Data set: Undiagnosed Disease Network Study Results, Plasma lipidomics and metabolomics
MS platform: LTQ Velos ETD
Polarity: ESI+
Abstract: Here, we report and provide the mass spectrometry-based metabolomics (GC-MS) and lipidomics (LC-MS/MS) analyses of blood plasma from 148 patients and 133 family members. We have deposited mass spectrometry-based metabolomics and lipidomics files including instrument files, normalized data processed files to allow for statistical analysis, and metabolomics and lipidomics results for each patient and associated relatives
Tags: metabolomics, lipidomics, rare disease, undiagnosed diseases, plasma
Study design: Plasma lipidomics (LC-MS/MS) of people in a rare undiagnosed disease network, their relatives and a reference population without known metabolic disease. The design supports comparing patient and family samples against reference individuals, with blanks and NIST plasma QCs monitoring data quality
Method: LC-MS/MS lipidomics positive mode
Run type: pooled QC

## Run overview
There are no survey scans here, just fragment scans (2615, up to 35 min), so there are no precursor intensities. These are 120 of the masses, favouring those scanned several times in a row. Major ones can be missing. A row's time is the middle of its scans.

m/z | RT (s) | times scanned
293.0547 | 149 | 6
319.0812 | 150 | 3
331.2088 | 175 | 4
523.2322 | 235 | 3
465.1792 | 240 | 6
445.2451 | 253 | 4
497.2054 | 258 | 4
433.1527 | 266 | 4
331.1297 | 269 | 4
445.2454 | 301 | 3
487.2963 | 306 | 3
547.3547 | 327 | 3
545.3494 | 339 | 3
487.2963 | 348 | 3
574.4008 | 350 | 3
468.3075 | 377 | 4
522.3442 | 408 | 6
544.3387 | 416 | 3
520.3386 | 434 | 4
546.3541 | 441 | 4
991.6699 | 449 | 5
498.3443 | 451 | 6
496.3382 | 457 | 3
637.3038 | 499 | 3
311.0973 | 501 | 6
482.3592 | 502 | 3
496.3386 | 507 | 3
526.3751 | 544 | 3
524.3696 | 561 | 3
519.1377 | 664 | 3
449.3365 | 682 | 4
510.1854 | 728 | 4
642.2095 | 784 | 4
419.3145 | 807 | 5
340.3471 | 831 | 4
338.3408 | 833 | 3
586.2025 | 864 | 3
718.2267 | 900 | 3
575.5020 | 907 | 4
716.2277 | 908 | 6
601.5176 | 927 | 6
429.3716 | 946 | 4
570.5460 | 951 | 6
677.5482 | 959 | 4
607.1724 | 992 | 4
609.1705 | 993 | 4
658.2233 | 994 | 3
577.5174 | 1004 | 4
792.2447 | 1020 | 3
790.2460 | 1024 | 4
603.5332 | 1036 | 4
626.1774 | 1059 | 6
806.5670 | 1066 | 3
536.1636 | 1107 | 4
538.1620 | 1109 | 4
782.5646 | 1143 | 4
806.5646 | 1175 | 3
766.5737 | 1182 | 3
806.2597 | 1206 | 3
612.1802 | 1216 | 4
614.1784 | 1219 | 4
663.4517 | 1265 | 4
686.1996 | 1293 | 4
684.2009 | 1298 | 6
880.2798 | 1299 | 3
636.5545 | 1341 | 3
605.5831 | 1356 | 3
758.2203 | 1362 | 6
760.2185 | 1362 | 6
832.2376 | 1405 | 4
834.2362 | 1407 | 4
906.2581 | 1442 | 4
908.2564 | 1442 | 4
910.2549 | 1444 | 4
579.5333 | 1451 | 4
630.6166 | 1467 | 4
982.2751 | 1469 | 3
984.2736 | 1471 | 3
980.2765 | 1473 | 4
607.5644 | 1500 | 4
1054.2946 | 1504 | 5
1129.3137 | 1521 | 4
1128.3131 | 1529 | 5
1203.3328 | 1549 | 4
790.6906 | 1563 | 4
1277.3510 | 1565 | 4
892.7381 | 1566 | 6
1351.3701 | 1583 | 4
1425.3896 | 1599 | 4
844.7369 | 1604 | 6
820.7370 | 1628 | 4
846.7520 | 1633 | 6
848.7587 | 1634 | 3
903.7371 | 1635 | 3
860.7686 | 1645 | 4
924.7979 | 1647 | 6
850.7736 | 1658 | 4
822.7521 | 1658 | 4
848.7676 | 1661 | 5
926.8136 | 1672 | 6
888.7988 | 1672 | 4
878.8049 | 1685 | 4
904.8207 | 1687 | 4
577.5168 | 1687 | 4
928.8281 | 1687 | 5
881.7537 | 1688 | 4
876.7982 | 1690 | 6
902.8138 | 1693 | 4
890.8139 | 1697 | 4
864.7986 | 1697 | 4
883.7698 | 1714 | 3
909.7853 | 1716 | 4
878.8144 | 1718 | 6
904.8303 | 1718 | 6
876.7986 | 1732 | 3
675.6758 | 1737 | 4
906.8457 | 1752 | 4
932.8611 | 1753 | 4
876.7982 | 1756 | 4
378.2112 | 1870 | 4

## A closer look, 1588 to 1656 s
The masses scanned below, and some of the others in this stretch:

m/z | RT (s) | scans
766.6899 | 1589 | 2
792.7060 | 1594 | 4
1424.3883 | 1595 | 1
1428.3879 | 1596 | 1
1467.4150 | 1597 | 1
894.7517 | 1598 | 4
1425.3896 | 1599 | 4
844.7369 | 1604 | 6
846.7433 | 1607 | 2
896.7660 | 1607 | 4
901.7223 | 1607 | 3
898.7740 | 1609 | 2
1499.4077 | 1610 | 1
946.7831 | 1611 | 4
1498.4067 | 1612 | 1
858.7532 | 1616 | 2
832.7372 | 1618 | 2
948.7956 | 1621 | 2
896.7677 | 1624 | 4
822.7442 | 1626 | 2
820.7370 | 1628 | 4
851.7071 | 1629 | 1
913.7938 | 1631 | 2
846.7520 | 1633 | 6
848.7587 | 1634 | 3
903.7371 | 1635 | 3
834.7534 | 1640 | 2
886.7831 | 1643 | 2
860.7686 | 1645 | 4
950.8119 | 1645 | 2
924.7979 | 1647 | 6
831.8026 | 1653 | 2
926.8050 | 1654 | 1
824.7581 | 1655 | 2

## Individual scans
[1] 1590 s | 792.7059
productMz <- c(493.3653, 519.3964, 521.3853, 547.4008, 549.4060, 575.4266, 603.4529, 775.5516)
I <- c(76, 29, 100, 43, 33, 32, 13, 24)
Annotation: Composition C49H94NO6+; not identified further. This scan alone may not settle the call. Much of the strong signal is not assigned to this ion.

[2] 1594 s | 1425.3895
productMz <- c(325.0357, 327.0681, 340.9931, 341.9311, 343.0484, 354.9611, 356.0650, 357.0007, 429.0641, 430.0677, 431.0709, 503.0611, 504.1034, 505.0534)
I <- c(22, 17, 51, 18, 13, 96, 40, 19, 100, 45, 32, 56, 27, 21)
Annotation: Reads as siloxane background ion. This scan alone may not settle the call.

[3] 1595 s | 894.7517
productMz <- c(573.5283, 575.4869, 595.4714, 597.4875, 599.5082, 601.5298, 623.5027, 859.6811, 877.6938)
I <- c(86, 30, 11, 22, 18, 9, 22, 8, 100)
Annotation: Composition C57H100NO6+; not identified further.

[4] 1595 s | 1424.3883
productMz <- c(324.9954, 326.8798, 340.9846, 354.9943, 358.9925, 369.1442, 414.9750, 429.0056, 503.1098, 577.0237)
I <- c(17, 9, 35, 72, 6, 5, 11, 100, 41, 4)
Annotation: Reads as siloxane background ion. This scan alone may not settle the call.

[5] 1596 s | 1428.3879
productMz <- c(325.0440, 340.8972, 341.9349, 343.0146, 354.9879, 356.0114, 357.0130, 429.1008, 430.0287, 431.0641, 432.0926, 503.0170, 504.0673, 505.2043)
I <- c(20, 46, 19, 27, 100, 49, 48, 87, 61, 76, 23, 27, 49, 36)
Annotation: Reads as siloxane background ion. This scan alone may not settle the call.

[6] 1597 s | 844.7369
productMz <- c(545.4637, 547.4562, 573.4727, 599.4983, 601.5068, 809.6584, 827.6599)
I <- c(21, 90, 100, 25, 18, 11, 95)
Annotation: Ion formula probably C53H98NO6+.

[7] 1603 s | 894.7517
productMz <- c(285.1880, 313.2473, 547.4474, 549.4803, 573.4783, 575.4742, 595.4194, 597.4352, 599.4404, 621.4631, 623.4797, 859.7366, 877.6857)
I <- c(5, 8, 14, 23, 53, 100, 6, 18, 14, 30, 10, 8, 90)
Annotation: Composition C57H100NO6+; not identified further.

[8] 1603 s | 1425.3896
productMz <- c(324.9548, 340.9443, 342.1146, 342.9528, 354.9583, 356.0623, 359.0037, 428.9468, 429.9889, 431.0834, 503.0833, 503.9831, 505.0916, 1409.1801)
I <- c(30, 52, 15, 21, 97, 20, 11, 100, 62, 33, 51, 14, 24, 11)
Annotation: Reads as siloxane background ion. This scan alone may not settle the call.

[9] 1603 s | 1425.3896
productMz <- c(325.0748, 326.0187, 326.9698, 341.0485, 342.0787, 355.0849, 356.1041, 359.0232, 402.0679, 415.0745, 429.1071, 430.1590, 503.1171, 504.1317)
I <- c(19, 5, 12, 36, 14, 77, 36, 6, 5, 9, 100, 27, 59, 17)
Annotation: Reads as siloxane background ion. This scan alone may not settle the call.

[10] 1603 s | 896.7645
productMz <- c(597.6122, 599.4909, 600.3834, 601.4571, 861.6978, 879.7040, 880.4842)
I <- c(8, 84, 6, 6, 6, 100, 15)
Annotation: Ion formula probably C57H102NO6+. Much of the strong signal is not assigned to this ion.

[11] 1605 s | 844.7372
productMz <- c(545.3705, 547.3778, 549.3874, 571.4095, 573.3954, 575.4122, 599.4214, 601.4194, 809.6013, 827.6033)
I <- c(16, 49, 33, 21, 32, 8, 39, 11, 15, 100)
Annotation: Ion formula probably C53H98NO6+. Much of the strong signal is not assigned to this ion.

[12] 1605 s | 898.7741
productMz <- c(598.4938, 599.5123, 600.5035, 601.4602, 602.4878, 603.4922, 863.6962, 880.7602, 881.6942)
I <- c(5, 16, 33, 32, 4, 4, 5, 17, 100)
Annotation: Composition C57H102NO6+; not identified further. The selected precursor is its M+2 isotope peak.

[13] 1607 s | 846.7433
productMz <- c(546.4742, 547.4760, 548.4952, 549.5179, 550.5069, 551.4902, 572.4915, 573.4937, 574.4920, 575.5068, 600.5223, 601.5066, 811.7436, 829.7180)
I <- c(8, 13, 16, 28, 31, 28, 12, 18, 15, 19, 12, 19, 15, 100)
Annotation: Composition C53H98NO6+; not identified further. The selected precursor is its M+2 isotope peak.

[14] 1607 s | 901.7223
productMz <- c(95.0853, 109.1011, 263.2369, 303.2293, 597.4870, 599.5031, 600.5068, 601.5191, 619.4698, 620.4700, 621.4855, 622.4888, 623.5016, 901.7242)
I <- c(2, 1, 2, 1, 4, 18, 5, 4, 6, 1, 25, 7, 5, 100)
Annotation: Ion formula probably C57H98NaO6+.
Annotated peaks: 95.0853 C7H11+ | 109.1011 C8H13+ | 263.2369 C18H31O+ | 303.2293 C18H32NaO2+ | 599.5031 C39H67O4+ | 601.5191 C39H69O4+ | 901.7242 precursor

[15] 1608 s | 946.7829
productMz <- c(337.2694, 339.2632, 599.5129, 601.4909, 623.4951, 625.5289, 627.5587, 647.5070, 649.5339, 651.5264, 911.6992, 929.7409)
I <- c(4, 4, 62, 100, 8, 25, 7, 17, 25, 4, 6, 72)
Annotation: Ion formula probably C61H104NO6+.

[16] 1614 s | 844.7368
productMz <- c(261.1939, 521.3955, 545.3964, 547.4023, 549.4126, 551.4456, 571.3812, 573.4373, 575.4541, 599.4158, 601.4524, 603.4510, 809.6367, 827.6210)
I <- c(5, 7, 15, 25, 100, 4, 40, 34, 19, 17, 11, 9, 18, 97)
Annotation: Ion formula probably C53H98NO6+. Much of the strong signal is not assigned to this ion.

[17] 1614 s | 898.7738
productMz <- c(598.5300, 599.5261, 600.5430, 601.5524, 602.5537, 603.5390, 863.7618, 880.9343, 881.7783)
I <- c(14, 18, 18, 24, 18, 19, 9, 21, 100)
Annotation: Composition C57H102NO6+; not identified further. The selected precursor is its M+2 isotope peak.

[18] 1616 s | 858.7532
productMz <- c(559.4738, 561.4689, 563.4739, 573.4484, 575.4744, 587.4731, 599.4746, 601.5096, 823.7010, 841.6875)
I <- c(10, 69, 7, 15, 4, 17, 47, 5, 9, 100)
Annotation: Composition C54H100NO6+; not identified further. Much of the strong signal is not assigned to this ion.

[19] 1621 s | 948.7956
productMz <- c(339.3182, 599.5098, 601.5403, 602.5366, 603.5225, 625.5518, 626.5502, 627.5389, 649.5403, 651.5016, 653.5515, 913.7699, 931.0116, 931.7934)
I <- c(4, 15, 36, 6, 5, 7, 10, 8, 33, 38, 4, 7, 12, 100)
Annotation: Composition C61H106NO6+; not identified further. This scan alone may not settle the call.

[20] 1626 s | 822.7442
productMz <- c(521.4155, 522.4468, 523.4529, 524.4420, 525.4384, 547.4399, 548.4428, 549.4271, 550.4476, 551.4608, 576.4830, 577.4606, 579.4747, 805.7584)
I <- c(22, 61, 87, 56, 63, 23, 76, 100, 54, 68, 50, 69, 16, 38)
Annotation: Ion formula probably C51H98NO6+. The selected precursor is its M+2 isotope peak.

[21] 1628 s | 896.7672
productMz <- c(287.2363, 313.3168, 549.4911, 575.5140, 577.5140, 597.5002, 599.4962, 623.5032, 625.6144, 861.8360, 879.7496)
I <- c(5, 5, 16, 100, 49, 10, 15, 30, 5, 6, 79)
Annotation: Composition C57H102NO6+; not identified further.

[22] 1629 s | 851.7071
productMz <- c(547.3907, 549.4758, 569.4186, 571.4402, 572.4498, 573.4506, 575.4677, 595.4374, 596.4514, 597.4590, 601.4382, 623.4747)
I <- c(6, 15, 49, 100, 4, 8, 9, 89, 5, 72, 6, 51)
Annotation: Ion formula probably C53H96NaO6+. This scan alone may not settle the call.

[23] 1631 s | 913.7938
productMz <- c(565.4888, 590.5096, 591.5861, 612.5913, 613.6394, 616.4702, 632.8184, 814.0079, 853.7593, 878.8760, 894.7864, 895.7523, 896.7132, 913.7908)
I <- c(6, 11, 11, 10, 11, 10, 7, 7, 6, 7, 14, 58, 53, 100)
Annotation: Composition C57H105N2O6+; not identified further. Another ion of the same compound would help confirm this.

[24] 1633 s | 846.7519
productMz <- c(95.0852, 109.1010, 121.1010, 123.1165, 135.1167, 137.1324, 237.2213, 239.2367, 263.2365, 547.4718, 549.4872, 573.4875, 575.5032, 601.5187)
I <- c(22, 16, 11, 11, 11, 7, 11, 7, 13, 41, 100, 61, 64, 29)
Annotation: triacylglycerol; TG 50:3; C53H96O6; [M+NH4]+.
Annotated peaks: 95.0852 C7H11+ | 109.1010 C8H13+ | 121.1010 C9H13+ | 123.1165 C9H15+ | 135.1167 C10H15+ | 137.1324 C10H17+ | 237.2213 C16H29O+ | 239.2367 C16H31O+ | 263.2365 C18H31O+ | 547.4718 C35H63O4+ | 549.4872 C35H65O4+ | 573.4875 C37H65O4+ | 575.5032 C37H67O4+ | 601.5187 C39H69O4+

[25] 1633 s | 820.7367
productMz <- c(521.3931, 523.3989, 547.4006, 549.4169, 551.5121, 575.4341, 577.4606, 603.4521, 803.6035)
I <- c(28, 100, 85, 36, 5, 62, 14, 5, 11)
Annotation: Ion formula probably C51H98NO6+. This scan alone may not settle the call. Much of the strong signal is not assigned to this ion.

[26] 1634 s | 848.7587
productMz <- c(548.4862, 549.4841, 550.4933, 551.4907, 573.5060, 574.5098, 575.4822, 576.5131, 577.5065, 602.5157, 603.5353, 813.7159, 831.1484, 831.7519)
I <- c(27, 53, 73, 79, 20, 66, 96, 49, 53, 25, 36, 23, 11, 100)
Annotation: Composition C53H100NO6+; not identified further. The selected precursor is its M+2 isotope peak.

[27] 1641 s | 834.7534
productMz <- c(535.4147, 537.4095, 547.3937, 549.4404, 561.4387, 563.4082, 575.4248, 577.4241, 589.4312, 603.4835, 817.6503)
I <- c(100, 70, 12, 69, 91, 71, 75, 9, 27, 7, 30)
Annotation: Ion formula probably C52H100NO6+. Much of the strong signal is not assigned to this ion.

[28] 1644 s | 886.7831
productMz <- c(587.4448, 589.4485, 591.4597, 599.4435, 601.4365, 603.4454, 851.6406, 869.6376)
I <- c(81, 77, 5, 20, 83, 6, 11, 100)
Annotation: Ion formula probably C56H104NO6+. This scan alone may not settle the call. Much of the strong signal is not assigned to this ion.

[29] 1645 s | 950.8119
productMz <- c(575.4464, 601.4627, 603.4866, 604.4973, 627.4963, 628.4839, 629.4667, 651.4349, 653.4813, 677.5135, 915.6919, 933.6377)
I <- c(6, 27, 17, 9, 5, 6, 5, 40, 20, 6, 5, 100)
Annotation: Ion formula probably C61H108NO6+. This scan alone may not settle the call. Much of the strong signal is not assigned to this ion.

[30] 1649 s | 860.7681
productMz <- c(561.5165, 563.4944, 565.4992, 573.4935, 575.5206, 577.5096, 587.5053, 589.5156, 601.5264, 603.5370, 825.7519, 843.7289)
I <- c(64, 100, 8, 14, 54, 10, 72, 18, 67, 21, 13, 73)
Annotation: Composition C54H102NO6+; not identified further.

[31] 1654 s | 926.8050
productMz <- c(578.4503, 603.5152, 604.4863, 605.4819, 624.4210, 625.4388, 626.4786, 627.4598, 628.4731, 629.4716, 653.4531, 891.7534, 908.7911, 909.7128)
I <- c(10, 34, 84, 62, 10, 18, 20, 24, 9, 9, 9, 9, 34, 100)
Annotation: Ion formula probably C59H106NO6+. The selected precursor is its M+2 isotope peak.

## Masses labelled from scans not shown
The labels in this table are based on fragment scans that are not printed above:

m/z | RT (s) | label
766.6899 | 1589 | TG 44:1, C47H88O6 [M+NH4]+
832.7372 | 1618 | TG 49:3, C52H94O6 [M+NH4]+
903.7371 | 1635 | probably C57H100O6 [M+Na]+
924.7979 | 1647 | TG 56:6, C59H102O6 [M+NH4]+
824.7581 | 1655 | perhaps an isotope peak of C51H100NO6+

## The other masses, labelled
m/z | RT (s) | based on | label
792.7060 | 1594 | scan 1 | probably C49H94NO6+ (the spectrum may be mixed)
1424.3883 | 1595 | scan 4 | probably a siloxane background ion
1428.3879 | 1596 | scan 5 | probably a siloxane background ion
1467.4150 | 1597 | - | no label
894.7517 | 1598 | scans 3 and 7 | probably C57H100NO6+
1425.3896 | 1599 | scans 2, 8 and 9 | probably a siloxane background ion
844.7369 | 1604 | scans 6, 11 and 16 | tentatively C53H98NO6+
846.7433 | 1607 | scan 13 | perhaps an isotope peak of C53H98NO6+
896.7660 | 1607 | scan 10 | tentatively C57H102NO6+ (the spectrum may be mixed)
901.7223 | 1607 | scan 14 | tentatively C57H98NaO6+
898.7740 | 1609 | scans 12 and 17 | perhaps an isotope peak of C57H102NO6+
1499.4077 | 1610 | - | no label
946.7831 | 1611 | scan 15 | tentatively C61H104NO6+
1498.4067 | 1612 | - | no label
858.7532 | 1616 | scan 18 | probably C54H100NO6+ (the spectrum may be mixed)
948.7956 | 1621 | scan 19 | probably C61H106NO6+
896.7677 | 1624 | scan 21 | probably C57H102NO6+
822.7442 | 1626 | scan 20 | perhaps an isotope peak of C51H98NO6+
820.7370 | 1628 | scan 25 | tentatively C51H98NO6+ (the spectrum may be mixed)
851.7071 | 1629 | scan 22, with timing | probably [M+Na]+ of the molecule that gives 846.7520 (TG 50:3)
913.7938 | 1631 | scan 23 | probably C57H105N2O6+
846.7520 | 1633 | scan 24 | TG 50:3, C53H96O6 [M+NH4]+
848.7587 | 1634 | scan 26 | perhaps an isotope peak of C53H100NO6+
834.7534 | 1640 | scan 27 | tentatively C52H100NO6+ (the spectrum may be mixed)
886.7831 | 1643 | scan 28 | tentatively C56H104NO6+ (the spectrum may be mixed)
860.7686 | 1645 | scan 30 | probably C54H102NO6+
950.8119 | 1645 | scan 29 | tentatively C61H108NO6+ (the spectrum may be mixed)
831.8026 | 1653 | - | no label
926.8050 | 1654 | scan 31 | perhaps an isotope peak of C59H106NO6+

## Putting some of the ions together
- At 1633 s, 2 masses probably come from one molecule, TG 50:3 (C53H96O6): 846.7520 [M+NH4]+ and 851.7071 [M+Na]+.